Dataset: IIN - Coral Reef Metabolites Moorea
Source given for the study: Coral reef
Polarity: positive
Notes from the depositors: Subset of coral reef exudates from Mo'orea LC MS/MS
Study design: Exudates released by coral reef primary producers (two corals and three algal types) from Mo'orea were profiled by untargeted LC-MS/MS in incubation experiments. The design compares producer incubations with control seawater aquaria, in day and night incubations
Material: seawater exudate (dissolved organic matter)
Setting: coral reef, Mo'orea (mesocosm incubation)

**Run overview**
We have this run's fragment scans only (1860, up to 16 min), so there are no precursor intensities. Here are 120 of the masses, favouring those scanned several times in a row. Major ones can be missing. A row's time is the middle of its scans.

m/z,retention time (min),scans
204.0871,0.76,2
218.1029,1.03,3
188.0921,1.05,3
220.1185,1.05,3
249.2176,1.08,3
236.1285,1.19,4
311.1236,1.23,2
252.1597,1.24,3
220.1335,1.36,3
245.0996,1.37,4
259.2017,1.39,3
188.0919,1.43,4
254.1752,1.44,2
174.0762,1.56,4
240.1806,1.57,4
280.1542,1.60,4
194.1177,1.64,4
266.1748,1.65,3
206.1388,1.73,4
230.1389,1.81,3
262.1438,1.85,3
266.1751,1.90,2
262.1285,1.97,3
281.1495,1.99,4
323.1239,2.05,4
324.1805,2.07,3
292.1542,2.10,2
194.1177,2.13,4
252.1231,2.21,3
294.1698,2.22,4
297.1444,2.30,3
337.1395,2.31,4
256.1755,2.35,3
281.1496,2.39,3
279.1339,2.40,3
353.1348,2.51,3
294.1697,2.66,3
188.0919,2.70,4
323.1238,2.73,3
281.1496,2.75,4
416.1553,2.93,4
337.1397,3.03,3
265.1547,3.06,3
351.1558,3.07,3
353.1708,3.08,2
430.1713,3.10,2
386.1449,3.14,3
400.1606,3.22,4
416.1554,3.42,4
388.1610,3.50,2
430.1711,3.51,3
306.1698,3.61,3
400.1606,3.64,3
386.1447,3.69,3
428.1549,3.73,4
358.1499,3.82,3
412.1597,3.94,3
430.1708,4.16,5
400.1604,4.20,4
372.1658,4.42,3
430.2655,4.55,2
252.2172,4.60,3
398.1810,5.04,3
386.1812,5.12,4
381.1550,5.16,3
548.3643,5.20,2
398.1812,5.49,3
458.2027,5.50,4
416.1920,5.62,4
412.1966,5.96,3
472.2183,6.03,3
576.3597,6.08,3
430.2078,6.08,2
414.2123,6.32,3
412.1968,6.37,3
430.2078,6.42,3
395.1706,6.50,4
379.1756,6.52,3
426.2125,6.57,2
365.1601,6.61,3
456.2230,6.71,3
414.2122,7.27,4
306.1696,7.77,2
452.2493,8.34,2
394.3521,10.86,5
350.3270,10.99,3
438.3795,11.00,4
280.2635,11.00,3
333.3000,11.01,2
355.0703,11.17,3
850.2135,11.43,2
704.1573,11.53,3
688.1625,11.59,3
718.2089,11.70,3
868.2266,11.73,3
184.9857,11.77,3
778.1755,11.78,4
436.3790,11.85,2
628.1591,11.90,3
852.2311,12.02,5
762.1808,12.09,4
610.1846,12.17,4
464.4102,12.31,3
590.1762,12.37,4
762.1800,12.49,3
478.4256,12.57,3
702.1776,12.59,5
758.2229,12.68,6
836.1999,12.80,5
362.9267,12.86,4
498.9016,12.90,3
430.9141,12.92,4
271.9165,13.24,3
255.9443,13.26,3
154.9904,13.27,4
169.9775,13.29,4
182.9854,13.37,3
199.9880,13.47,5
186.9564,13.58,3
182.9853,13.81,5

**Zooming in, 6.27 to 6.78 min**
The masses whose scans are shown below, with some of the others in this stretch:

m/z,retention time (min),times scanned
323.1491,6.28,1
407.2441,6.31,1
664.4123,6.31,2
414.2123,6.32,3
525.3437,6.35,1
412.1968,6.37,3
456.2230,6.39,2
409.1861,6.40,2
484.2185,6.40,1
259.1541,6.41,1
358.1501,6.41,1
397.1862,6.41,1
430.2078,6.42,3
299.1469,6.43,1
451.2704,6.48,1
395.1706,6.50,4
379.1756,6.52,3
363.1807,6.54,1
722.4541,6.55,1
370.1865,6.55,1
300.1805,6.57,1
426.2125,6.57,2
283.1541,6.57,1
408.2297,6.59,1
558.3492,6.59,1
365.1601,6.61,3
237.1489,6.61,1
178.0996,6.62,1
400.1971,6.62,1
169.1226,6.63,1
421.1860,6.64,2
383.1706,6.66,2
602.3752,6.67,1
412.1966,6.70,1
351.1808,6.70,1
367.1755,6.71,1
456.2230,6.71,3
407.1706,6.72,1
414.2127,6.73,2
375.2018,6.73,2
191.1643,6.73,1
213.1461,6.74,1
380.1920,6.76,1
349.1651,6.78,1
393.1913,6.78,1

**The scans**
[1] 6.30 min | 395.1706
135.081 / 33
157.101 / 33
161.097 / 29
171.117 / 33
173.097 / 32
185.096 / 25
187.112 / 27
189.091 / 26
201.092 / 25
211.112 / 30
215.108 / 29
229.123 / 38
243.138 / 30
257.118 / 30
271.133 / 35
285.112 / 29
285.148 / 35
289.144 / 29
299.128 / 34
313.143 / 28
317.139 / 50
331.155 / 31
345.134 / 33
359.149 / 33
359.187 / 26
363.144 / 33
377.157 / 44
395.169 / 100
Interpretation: C20H27O8+; most likely C20H26O8 as [M+H]+. No structure assigned. (p = 0.95).
Peak formulas, by exact mass:
- 395.169 precursor
- 363.144 C19H23O7+ loss of CH4O
- 359.149 C20H23O6+ loss of 2 H2O
- 345.134 C19H21O6+
- 331.155 C19H23O5+ loss of CH2O2 + H2O
- 317.139 C18H21O5+ loss of C2H6O3
- 313.143 C19H21O4+
- 299.128 C18H19O4+
- 289.144 C17H21O4+
- 285.148 C18H21O3+
- 285.112 C17H17O4+
- 271.133 C17H19O3+
- 257.118 C16H17O3+
- 243.138 C16H19O2+
- 229.123 C15H17O2+
- 215.108 C14H15O2+
- 211.112 C15H15O+
- 201.092 C13H13O2+
- 189.091 C12H13O2+
- 187.112 C13H15O+
- 185.096 C13H13O+
- 173.097 C12H13O+
- 171.117 C13H15+
- 161.097 C11H13O+
- 157.101 C12H13+
- 135.081 C9H11O+

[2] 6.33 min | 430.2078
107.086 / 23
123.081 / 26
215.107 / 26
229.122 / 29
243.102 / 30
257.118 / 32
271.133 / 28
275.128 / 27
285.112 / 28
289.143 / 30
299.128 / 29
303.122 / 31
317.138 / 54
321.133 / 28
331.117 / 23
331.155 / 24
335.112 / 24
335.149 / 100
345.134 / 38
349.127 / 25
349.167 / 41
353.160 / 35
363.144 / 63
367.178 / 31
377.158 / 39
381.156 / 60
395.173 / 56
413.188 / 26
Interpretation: C20H32NO9+; most likely C20H28O9 as [M+NH4]+. No structure assigned. (p = 0.96).
Peak formulas, by exact mass:
- 381.156 C19H25O8+
- 363.144 C19H23O7+
- 353.160 C18H25O7+ loss of C2H7NO2
- 349.127 C18H21O7+
- 345.134 C19H21O6+
- 335.149 C18H23O6+
- 335.112 C17H19O7+
- 331.155 C19H23O5+
- 331.117 C18H19O6+
- 321.133 C17H21O6+
- 317.138 C18H21O5+
- 303.122 C17H19O5+
- 299.128 C18H19O4+
- 289.143 C17H21O4+
- 285.112 C17H17O4+
- 271.133 C17H19O3+
- 229.122 C15H17O2+
- 215.107 C14H15O2+
- 123.081 C8H11O+
- 107.086 C8H11+

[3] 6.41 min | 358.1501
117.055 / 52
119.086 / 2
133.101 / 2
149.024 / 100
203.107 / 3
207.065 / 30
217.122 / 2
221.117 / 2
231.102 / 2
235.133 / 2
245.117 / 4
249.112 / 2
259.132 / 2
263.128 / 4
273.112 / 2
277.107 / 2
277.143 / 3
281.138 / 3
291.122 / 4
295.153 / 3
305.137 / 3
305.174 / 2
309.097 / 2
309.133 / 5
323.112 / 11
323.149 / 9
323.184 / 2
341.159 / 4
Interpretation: C16H24NO8+; most likely C16H20O8 as [M+NH4]+. No structure assigned. (p = 0.97). Likely class: Benzene and substituted derivatives.
Peak formulas, by exact mass:
- 323.112 C16H19O7+ loss of H2O + NH3
- 245.117 C15H17O3+
- 207.065 C11H11O4+
- 149.024 C8H5O3+
- 117.055 C5H9O3+

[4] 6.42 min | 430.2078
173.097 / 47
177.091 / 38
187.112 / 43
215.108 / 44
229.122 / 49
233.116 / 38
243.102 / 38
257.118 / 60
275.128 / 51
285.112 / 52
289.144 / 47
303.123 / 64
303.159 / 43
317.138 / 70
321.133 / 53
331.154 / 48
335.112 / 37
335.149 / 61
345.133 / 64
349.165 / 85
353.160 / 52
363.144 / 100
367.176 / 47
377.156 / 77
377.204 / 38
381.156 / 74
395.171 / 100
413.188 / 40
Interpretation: Ion formula C20H32NO9+; adduct and structure open. (p = 1.00).
Peak formulas, by exact mass:
- 395.171 C20H27O8+ loss of H2O + NH3
- 381.156 C19H25O8+
- 367.176 C19H27O7+ loss of CH5NO2
- 363.144 C19H23O7+
- 353.160 C18H25O7+ loss of C2H7NO2
- 349.165 C19H25O6+
- 345.133 C19H21O6+
- 335.149 C18H23O6+
- 335.112 C17H19O7+
- 331.154 C19H23O5+
- 321.133 C17H21O6+
- 317.138 C18H21O5+
- 303.159 C18H23O4+
- 303.123 C17H19O5+
- 289.144 C17H21O4+
- 285.112 C17H17O4+
- 229.122 C15H17O2+
- 215.108 C14H15O2+
- 187.112 C13H15O+
- 177.091 C11H13O2+
- 173.097 C12H13O+

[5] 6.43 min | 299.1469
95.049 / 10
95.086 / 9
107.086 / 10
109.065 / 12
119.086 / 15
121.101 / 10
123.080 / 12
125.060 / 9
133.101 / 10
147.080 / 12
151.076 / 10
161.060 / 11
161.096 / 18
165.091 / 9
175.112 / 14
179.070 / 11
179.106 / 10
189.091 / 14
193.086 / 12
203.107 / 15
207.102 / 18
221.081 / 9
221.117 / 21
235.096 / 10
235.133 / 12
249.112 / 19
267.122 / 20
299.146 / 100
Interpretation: Ion formula probably C13H24NaO6+. This ion alone may not settle the call. (p = 0.66).
Peak formulas, by exact mass:
- 299.146 precursor
- 221.117 C13H17O3+
- 207.102 C12H15O3+
- 203.107 C13H15O2+
- 193.086 C11H13O3+
- 189.091 C12H13O2+
- 179.106 C11H15O2+
- 179.070 C10H11O3+
- 175.112 C12H15O+
- 165.091 C10H13O2+
- 161.096 C11H13O+
- 161.060 C10H9O2+
- 151.076 C9H11O2+
- 147.080 C10H11O+
- 133.101 C10H13+
- 125.060 C7H9O2+
- 123.080 C8H11O+
- 121.101 C9H13+
- 119.086 C9H11+
- 109.065 C7H9O+
- 107.086 C8H11+
- 95.086 C7H11+
- 95.049 C6H7O+

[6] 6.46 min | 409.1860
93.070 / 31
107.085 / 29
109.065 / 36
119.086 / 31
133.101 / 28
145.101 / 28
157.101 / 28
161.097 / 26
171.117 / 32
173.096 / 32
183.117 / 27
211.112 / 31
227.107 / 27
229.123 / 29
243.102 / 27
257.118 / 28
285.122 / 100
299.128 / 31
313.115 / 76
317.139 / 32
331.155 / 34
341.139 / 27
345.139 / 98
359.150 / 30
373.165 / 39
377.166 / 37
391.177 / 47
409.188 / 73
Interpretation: C21H29O8+; most likely C21H28O8 as [M+H]+. No structure assigned. (p = 0.91).
Peak formulas, by exact mass:
- 409.188 precursor
- 391.177 C21H27O7+ loss of H2O
- 373.165 C21H25O6+ loss of 2 H2O
- 359.150 C20H23O6+
- 341.139 C20H21O5+
- 331.155 C19H23O5+ loss of C2H6O3
- 317.139 C18H21O5+ loss of C3H8O3
- 299.128 C18H19O4+
- 257.118 C16H17O3+
- 243.102 C15H15O3+
- 229.123 C15H17O2+
- 227.107 C15H15O2+
- 211.112 C15H15O+
- 183.117 C14H15+
- 173.096 C12H13O+
- 171.117 C13H15+
- 161.097 C11H13O+
- 157.101 C12H13+
- 145.101 C11H13+
- 133.101 C10H13+
- 119.086 C9H11+
- 109.065 C7H9O+
- 107.085 C8H11+
- 93.070 C7H9+

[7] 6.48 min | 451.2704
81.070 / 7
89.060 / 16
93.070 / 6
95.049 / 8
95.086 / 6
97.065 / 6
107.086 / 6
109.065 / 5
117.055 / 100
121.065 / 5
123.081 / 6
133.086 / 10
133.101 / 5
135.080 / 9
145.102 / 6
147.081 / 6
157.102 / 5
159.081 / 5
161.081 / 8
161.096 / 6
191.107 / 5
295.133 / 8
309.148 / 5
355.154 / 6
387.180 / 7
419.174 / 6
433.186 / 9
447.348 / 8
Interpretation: Ranked ion formulas (unconfirmed): C25H39O7+, score 0.17. By mass alone: 157.102 C12H13+, 145.102 C11H13+, 133.101 C10H13+, 133.086 C6H13O3+, 123.081 C8H11O+, 121.065 C8H9O+, 117.055 C5H9O3+, 109.065 C7H9O+, 107.086 C8H11+, 97.065 C6H9O+, 95.086 C7H11+, 95.049 C6H7O+, 93.070 C7H9+, 89.060 C4H9O2+, 81.070 C6H9+. Often a marker: 89.060 (polyethylene glycol unit); isomers are possible.

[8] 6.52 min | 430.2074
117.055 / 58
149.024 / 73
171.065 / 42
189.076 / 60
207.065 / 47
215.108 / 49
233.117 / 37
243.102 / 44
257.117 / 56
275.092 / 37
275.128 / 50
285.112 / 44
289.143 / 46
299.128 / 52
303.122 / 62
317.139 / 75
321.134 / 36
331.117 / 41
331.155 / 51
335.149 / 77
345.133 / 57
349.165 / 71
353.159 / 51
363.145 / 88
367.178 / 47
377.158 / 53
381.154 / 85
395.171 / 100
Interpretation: C20H32NO9+; most likely C20H28O9 as [M+NH4]+. No structure assigned. (p = 0.97).
Peak formulas, by exact mass:
- 395.171 C20H27O8+ loss of H2O + NH3
- 381.154 C19H25O8+
- 363.145 C19H23O7+
- 353.159 C18H25O7+ loss of C2H7NO2
- 349.165 C19H25O6+
- 345.133 C19H21O6+
- 335.149 C18H23O6+
- 331.155 C19H23O5+
- 331.117 C18H19O6+
- 321.134 C17H21O6+
- 317.139 C18H21O5+
- 303.122 C17H19O5+
- 299.128 C18H19O4+
- 289.143 C17H21O4+
- 285.112 C17H17O4+
- 233.117 C14H17O3+
- 215.108 C14H15O2+
- 207.065 C11H11O4+
- 189.076 C8H13O5+
- 171.065 C8H11O4+
- 149.024 C8H5O3+
- 117.055 C5H9O3+

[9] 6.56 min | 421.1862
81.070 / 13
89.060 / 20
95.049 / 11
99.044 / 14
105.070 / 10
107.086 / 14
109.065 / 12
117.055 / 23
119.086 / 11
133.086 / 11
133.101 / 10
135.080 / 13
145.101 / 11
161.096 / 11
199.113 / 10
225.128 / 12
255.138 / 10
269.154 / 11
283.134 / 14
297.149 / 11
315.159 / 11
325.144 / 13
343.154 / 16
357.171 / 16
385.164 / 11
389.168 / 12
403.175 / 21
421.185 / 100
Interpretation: Ion formula C22H29O8+; adduct and structure open. (p = 0.99).
Peak formulas, by exact mass:
- 421.185 precursor
- 403.175 C22H27O7+ loss of H2O
- 385.164 C22H25O6+ loss of 2 H2O
- 357.171 C21H25O5+ loss of CH2O2 + H2O
- 343.154 C20H23O5+ loss of C2H6O3
- 325.144 C20H21O4+
- 315.159 C19H23O4+
- 297.149 C19H21O3+
- 283.134 C18H19O3+
- 269.154 C18H21O2+
- 255.138 C17H19O2+
- 225.128 C16H17O+
- 199.113 C14H15O+
- 161.096 C11H13O+
- 145.101 C11H13+
- 135.080 C9H11O+
- 133.101 C10H13+
- 133.086 C6H13O3+
- 119.086 C9H11+
- 117.055 C5H9O3+
- 109.065 C7H9O+
- 107.086 C8H11+
- 105.070 C8H9+
- 99.044 C5H7O2+
- 95.049 C6H7O+
- 89.060 C4H9O2+
- 81.070 C6H9+

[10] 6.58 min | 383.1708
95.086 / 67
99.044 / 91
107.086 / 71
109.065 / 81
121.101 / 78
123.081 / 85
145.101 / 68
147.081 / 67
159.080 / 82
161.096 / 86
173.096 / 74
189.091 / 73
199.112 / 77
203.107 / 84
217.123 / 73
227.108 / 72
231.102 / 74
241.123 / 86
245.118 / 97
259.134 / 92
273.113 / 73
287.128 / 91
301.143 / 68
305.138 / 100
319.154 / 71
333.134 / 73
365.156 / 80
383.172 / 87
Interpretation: Ion formula C19H27O8+; adduct and structure open. (p = 1.00).
Peak formulas, by exact mass:
- 383.172 precursor
- 333.134 C18H21O6+
- 319.154 C18H23O5+ loss of CH2O2 + H2O
- 305.138 C17H21O5+ loss of C2H6O3
- 301.143 C18H21O4+
- 287.128 C17H19O4+
- 273.113 C16H17O4+
- 259.134 C16H19O3+
- 245.118 C15H17O3+
- 241.123 C16H17O2+
- 231.102 C14H15O3+
- 217.123 C14H17O2+
- 203.107 C13H15O2+
- 199.112 C14H15O+
- 189.091 C12H13O2+
- 173.096 C12H13O+
- 161.096 C11H13O+
- 159.080 C11H11O+
- 147.081 C10H11O+
- 145.101 C11H13+
- 123.081 C8H11O+
- 121.101 C9H13+
- 109.065 C7H9O+
- 107.086 C8H11+
- 99.044 C5H7O2+
- 95.086 C7H11+

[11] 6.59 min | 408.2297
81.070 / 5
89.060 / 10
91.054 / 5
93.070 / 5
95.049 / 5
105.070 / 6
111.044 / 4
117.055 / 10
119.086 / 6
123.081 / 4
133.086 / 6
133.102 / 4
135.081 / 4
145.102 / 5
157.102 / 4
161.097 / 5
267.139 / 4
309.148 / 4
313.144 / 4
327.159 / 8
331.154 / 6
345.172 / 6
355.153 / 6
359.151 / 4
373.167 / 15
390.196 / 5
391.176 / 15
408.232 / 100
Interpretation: By mass alone: 157.102 C12H13+, 145.102 C11H13+, 135.081 C9H11O+, 133.102 C10H13+, 133.086 C6H13O3+, 123.081 C8H11O+, 119.086 C9H11+, 117.055 C5H9O3+, 111.044 C6H7O2+, 105.070 C8H9+, 95.049 C6H7O+, 93.070 C7H9+, 91.054 C7H7+, 89.060 C4H9O2+, 81.070 C6H9+. Often a marker: 133.086 (polyethylene glycol unit), 91.054 (benzyl or tropylium), 89.060 (polyethylene glycol unit); isomers are possible.

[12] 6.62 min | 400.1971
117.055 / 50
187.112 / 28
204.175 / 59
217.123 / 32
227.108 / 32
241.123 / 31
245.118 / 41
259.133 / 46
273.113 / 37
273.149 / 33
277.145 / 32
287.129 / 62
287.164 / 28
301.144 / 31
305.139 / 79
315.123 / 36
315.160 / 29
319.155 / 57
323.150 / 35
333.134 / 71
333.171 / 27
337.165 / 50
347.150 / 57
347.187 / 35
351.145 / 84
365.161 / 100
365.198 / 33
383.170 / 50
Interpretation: Ion formula C19H30NO8+; adduct and structure open. (p = 1.00).
Peak formulas, by exact mass:
- 383.170 C19H27O8+ loss of NH3
- 365.161 C19H25O7+ loss of H2O + NH3
- 351.145 C18H23O7+
- 347.150 C19H23O6+ loss of 2 H2O + NH3
- 337.165 C18H25O6+ loss of CH5NO2
- 333.134 C18H21O6+
- 323.150 C17H23O6+ loss of C2H7NO2
- 319.155 C18H23O5+
- 315.123 C18H19O5+
- 305.139 C17H21O5+
- 301.144 C18H21O4+
- 287.164 C18H23O3+
- 287.129 C17H19O4+
- 277.145 C16H21O4+
- 273.149 C17H21O3+
- 273.113 C16H17O4+
- 259.133 C16H19O3+
- 241.123 C16H17O2+
- 217.123 C14H17O2+
- 204.175 C14H22N+
- 187.112 C13H15O+
- 117.055 C5H9O3+

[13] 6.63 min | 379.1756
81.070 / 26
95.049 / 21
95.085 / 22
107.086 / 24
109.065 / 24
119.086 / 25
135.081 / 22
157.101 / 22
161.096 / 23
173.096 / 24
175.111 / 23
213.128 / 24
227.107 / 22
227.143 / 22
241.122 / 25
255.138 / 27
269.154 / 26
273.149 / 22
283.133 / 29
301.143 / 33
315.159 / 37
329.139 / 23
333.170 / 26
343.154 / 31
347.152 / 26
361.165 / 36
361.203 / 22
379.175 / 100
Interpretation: Ion formula C20H27O7+; adduct and structure open. (p = 1.00).
Peak formulas, by exact mass:
- 379.175 precursor
- 361.165 C20H25O6+ loss of H2O
- 343.154 C20H23O5+ loss of 2 H2O
- 333.170 C19H25O5+ loss of CH2O2
- 329.139 C19H21O5+
- 315.159 C19H23O4+ loss of CH2O2 + H2O
- 301.143 C18H21O4+ loss of C2H6O3
- 283.133 C18H19O3+
- 273.149 C17H21O3+
- 269.154 C18H21O2+
- 255.138 C17H19O2+
- 241.122 C16H17O2+
- 227.143 C16H19O+
- 227.107 C15H15O2+
- 213.128 C15H17O+
- 173.096 C12H13O+
- 161.096 C11H13O+
- 157.101 C12H13+
- 135.081 C9H11O+
- 119.086 C9H11+
- 109.065 C7H9O+
- 107.086 C8H11+
- 95.085 C7H11+
- 95.049 C6H7O+
- 81.070 C6H9+

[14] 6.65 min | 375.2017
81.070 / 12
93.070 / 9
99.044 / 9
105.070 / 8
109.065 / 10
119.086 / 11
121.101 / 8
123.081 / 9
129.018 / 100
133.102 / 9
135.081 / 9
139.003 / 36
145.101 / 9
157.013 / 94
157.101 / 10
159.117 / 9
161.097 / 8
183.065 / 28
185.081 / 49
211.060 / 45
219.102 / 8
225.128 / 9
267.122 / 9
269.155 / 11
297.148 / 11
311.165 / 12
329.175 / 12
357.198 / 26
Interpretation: C18H31O8+; most likely C18H30O8 as [M+H]+. No structure assigned. (p = 0.93).
Peak formulas, by exact mass:
- 225.128 C16H17O+
- 185.081 C9H13O4+
- 183.065 C9H11O4+
- 161.097 C11H13O+
- 159.117 C12H15+
- 157.101 C12H13+
- 157.013 C6H5O5+
- 145.101 C11H13+
- 135.081 C9H11O+
- 133.102 C10H13+
- 129.018 C5H5O4+
- 123.081 C8H11O+
- 121.101 C9H13+
- 119.086 C9H11+
- 109.065 C7H9O+
- 105.070 C8H9+
- 99.044 C5H7O2+
- 93.070 C7H9+
- 81.070 C6H9+

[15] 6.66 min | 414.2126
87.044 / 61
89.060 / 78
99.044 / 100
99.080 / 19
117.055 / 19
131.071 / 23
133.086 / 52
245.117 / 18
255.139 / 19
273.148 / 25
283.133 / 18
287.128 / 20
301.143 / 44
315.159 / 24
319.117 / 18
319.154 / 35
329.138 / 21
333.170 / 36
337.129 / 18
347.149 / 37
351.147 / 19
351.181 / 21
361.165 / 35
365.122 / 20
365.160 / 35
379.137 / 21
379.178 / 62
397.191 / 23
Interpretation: C20H32NO8+; most likely C20H28O8 as [M+NH4]+. No structure assigned. (p = 0.99).
Peak formulas, by exact mass:
- 365.160 C19H25O7+
- 361.165 C20H25O6+ loss of 2 H2O + NH3
- 351.181 C19H27O6+ loss of CH5NO2
- 347.149 C19H23O6+
- 337.129 C17H21O7+
- 333.170 C19H25O5+
- 329.138 C19H21O5+
- 319.154 C18H23O5+
- 319.117 C17H19O6+
- 315.159 C19H23O4+
- 301.143 C18H21O4+
- 287.128 C17H19O4+
- 283.133 C18H19O3+
- 273.148 C17H21O3+
- 255.139 C17H19O2+
- 133.086 C6H13O3+
- 131.071 C6H11O3+
- 117.055 C5H9O3+
- 99.080 C6H11O+
- 99.044 C5H7O2+
- 89.060 C4H9O2+
- 87.044 C4H7O2+

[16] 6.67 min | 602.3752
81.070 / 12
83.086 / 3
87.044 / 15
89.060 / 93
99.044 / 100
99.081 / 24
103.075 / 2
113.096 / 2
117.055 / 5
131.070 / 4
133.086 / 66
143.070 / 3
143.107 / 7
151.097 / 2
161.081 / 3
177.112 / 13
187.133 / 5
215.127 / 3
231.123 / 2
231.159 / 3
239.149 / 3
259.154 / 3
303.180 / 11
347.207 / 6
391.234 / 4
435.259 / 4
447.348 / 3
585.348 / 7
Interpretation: C27H56NO13+; most likely C27H52O13 as [M+NH4]+. No structure assigned. (p = 1.00).
Peak formulas, by exact mass:
- 585.348 C27H53O13+ loss of NH3
- 303.180 C15H27O6+
- 187.133 C10H19O3+
- 177.112 C8H17O4+
- 143.107 C8H15O2+
- 133.086 C6H13O3+
- 131.070 C6H11O3+
- 117.055 C5H9O3+
- 99.081 C6H11O+
- 99.044 C5H7O2+
- 89.060 C4H9O2+
- 87.044 C4H7O2+
- 81.070 C6H9+

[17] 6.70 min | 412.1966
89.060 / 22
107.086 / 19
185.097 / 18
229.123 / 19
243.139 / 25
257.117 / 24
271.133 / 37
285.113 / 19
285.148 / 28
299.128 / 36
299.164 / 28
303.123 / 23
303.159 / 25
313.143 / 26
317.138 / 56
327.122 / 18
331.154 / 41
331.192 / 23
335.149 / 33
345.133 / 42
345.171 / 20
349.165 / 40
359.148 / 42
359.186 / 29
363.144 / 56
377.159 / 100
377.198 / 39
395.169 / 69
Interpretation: C20H30NO8+; most likely C20H26O8 as [M+NH4]+. No structure assigned. (p = 0.96).
Peak formulas, by exact mass:
- 395.169 C20H27O8+ loss of NH3
- 377.159 C20H25O7+ loss of H2O + NH3
- 363.144 C19H23O7+
- 359.148 C20H23O6+ loss of 2 H2O + NH3
- 349.165 C19H25O6+ loss of CH5NO2
- 345.133 C19H21O6+
- 335.149 C18H23O6+ loss of C2H7NO2
- 331.154 C19H23O5+
- 327.122 C19H19O5+
- 317.138 C18H21O5+
- 313.143 C19H21O4+
- 303.159 C18H23O4+
- 303.123 C17H19O5+
- 299.164 C19H23O3+
- 299.128 C18H19O4+
- 285.148 C18H21O3+
- 285.113 C17H17O4+
- 271.133 C17H19O3+
- 243.139 C16H19O2+
- 229.123 C15H17O2+
- 185.097 C13H13O+
- 107.086 C8H11+
- 89.060 C4H9O2+

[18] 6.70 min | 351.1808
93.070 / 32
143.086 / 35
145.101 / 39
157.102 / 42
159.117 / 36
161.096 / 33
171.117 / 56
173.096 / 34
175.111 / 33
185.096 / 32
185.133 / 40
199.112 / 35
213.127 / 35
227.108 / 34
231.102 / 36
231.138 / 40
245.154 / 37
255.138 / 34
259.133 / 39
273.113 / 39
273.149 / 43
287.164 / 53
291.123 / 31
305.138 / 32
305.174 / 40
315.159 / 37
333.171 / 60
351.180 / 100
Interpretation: Ion formula C19H27O6+; adduct and structure open. (p = 1.00).
Peak formulas, by exact mass:
- 351.180 precursor
- 333.171 C19H25O5+ loss of H2O
- 315.159 C19H23O4+ loss of 2 H2O
- 305.174 C18H25O4+ loss of CH2O2
- 305.138 C17H21O5+ loss of C2H6O
- 291.123 C16H19O5+ loss of C3H8O
- 287.164 C18H23O3+ loss of CH2O2 + H2O
- 273.149 C17H21O3+ loss of C2H6O3
- 273.113 C16H17O4+
- 259.133 C16H19O3+ loss of C3H8O3
- 255.138 C17H19O2+
- 245.154 C16H21O2+
- 231.138 C15H19O2+
- 231.102 C14H15O3+
- 213.127 C15H17O+
- 199.112 C14H15O+
- 185.133 C14H17+
- 185.096 C13H13O+
- 175.111 C12H15O+
- 173.096 C12H13O+
- 171.117 C13H15+
- 161.096 C11H13O+
- 159.117 C12H15+
- 157.102 C12H13+
- 145.101 C11H13+
- 143.086 C11H11+
- 93.070 C7H9+

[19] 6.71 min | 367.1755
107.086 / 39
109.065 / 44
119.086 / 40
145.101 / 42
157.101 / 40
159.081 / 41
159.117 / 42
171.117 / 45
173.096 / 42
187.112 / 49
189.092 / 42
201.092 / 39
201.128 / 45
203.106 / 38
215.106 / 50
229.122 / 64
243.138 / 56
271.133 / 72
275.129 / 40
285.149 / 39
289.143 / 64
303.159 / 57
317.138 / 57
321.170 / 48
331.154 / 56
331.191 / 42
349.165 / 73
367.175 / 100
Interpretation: Ion formula C19H27O7+; adduct and structure open. (p = 1.00).
Peak formulas, by exact mass:
- 367.175 precursor
- 349.165 C19H25O6+ loss of H2O
- 331.154 C19H23O5+ loss of 2 H2O
- 321.170 C18H25O5+ loss of CH2O2
- 317.138 C18H21O5+
- 303.159 C18H23O4+ loss of CH2O2 + H2O
- 289.143 C17H21O4+ loss of C2H6O3
- 285.149 C18H21O3+
- 275.129 C16H19O4+ loss of C3H8O3
- 271.133 C17H19O3+
- 243.138 C16H19O2+
- 229.122 C15H17O2+
- 215.106 C14H15O2+
- 203.106 C13H15O2+
- 201.128 C14H17O+
- 201.092 C13H13O2+
- 189.092 C12H13O2+
- 187.112 C13H15O+
- 173.096 C12H13O+
- 171.117 C13H15+
- 159.117 C12H15+
- 159.081 C11H11O+
- 157.101 C12H13+
- 145.101 C11H13+
- 119.086 C9H11+
- 109.065 C7H9O+
- 107.086 C8H11+

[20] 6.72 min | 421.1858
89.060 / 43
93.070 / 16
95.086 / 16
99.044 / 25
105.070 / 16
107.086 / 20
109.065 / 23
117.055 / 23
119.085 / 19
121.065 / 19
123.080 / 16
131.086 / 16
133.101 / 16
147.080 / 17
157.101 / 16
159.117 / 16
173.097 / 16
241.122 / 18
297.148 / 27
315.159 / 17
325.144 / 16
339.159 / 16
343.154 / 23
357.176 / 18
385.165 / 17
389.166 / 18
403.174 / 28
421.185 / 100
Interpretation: Ion formula C22H29O8+; adduct and structure open. (p = 0.99).
Peak formulas, by exact mass:
- 421.185 precursor
- 403.174 C22H27O7+ loss of H2O
- 385.165 C22H25O6+ loss of 2 H2O
- 343.154 C20H23O5+ loss of C2H6O3
- 339.159 C21H23O4+
- 325.144 C20H21O4+
- 315.159 C19H23O4+
- 297.148 C19H21O3+
- 241.122 C16H17O2+
- 173.097 C12H13O+
- 159.117 C12H15+
- 157.101 C12H13+
- 147.080 C10H11O+
- 133.101 C10H13+
- 131.086 C10H11+
- 123.080 C8H11O+
- 121.065 C8H9O+
- 119.085 C9H11+
- 117.055 C5H9O3+
- 109.065 C7H9O+
- 107.086 C8H11+
- 105.070 C8H9+
- 99.044 C5H7O2+
- 95.086 C7H11+
- 93.070 C7H9+
- 89.060 C4H9O2+

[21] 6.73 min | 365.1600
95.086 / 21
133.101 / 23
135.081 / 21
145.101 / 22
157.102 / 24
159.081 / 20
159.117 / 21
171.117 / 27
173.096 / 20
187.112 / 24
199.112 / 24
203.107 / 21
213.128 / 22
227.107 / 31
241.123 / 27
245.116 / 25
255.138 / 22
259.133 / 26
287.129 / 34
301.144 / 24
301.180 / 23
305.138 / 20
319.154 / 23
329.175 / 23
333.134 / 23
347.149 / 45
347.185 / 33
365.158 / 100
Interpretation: Ion formula C19H25O7+; adduct and structure open. (p = 0.99).
Peak formulas, by exact mass:
- 365.158 precursor
- 347.149 C19H23O6+ loss of H2O
- 333.134 C18H21O6+ loss of CH4O
- 319.154 C18H23O5+ loss of CH2O2
- 305.138 C17H21O5+ loss of C2H4O2
- 301.144 C18H21O4+ loss of CH2O2 + H2O
- 287.129 C17H19O4+ loss of C2H6O3
- 259.133 C16H19O3+
- 255.138 C17H19O2+
- 241.123 C16H17O2+
- 227.107 C15H15O2+
- 213.128 C15H17O+
- 203.107 C13H15O2+
- 199.112 C14H15O+
- 187.112 C13H15O+
- 173.096 C12H13O+
- 171.117 C13H15+
- 159.117 C12H15+
- 159.081 C11H11O+
- 157.102 C12H13+
- 145.101 C11H13+
- 135.081 C9H11O+
- 133.101 C10H13+
- 95.086 C7H11+

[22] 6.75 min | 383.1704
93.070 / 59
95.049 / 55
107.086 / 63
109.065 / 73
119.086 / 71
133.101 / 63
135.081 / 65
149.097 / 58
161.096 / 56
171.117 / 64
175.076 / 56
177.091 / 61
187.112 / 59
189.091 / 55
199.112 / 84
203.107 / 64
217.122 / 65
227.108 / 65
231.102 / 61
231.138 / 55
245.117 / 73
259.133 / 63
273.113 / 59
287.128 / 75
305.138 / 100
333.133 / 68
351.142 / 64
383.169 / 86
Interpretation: C19H27O8+; most likely C19H26O8 as [M+H]+. No structure assigned. (p = 0.92).
Peak formulas, by exact mass:
- 383.169 precursor
- 333.133 C18H21O6+
- 305.138 C17H21O5+ loss of C2H6O3
- 287.128 C17H19O4+
- 273.113 C16H17O4+
- 259.133 C16H19O3+
- 245.117 C15H17O3+
- 231.138 C15H19O2+
- 231.102 C14H15O3+
- 217.122 C14H17O2+
- 203.107 C13H15O2+
- 199.112 C14H15O+
- 189.091 C12H13O2+
- 187.112 C13H15O+
- 177.091 C11H13O2+
- 175.076 C11H11O2+
- 171.117 C13H15+
- 161.096 C11H13O+
- 149.097 C10H13O+
- 135.081 C9H11O+
- 133.101 C10H13+
- 119.086 C9H11+
- 109.065 C7H9O+
- 107.086 C8H11+
- 95.049 C6H7O+
- 93.070 C7H9+

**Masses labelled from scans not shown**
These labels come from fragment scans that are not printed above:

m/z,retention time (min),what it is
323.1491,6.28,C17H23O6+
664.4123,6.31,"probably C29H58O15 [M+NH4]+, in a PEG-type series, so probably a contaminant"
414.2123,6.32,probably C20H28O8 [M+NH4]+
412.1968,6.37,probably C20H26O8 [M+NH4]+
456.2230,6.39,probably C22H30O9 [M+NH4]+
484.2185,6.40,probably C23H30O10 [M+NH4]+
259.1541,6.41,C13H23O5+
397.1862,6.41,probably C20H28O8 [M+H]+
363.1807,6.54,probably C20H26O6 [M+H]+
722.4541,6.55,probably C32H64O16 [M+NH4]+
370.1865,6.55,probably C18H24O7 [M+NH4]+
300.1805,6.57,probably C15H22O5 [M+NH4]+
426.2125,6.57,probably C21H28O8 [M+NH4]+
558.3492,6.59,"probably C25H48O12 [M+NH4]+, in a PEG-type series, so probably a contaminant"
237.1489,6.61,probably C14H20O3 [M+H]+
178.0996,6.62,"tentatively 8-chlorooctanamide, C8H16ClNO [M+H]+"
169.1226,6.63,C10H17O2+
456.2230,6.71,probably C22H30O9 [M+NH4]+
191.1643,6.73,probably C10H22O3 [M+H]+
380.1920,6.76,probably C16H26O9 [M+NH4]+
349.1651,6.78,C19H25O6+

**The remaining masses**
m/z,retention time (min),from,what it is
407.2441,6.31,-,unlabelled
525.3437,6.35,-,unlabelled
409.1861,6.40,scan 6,probably C21H28O8 [M+H]+
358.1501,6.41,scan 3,probably C16H20O8 [M+NH4]+
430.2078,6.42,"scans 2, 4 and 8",probably C20H28O9 [M+NH4]+
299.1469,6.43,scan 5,tentatively C13H24NaO6+
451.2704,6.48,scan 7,unlabelled
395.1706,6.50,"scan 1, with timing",probably [M+H-H2O]+ of the molecule that gives 430.2078 (C20H28O9)
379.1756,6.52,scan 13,C20H27O7+
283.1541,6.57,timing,probably [M+H]+ of the molecule that gives 300.1805 (C15H22O5)
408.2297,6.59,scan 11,unlabelled
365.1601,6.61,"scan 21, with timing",probably [M+H-H2O]+ of the molecule that gives 383.1706 (C19H26O8)
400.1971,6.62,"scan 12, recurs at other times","C19H30NO8+ (perhaps background, or a peak's tail)"
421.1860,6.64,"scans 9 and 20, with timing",probably [M+H-H2O]+ of the molecule that gives 456.2230 (C22H30O9)
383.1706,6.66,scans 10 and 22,probably C19H26O8 [M+H]+
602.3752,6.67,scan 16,"probably C27H52O13 [M+NH4]+, in a PEG-type series, so probably a contaminant"
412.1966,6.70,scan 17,probably C20H26O8 [M+NH4]+
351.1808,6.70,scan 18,C19H27O6+
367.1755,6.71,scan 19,C19H27O7+
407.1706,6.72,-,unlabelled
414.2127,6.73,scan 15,probably C20H28O8 [M+NH4]+
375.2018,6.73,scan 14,probably C18H30O8 [M+H]+
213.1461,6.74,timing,probably [M+Na]+ of the molecule that gives 191.1643 (C10H22O3)
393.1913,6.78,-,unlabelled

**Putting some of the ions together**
- At 6.42 min, 2 masses probably come from one molecule, C20H28O9: 430.2078 [M+NH4]+ and 395.1706 [M+H-H2O]+.
- At 6.57 min, 2 masses probably come from one molecule, C15H22O5: 300.1805 [M+NH4]+ and 283.1541 [M+H]+.
- At 6.66 min, 2 masses probably come from one molecule, C19H26O8: 383.1706 [M+H]+ and 365.1601 [M+H-H2O]+.
- At 6.71 min, 2 masses probably come from one molecule, C22H30O9: 456.2230 [M+NH4]+ and 421.1860 [M+H-H2O]+.
- At 6.73 min, 2 masses probably come from one molecule, C10H22O3: 191.1643 [M+H]+ and 213.1461 [M+Na]+.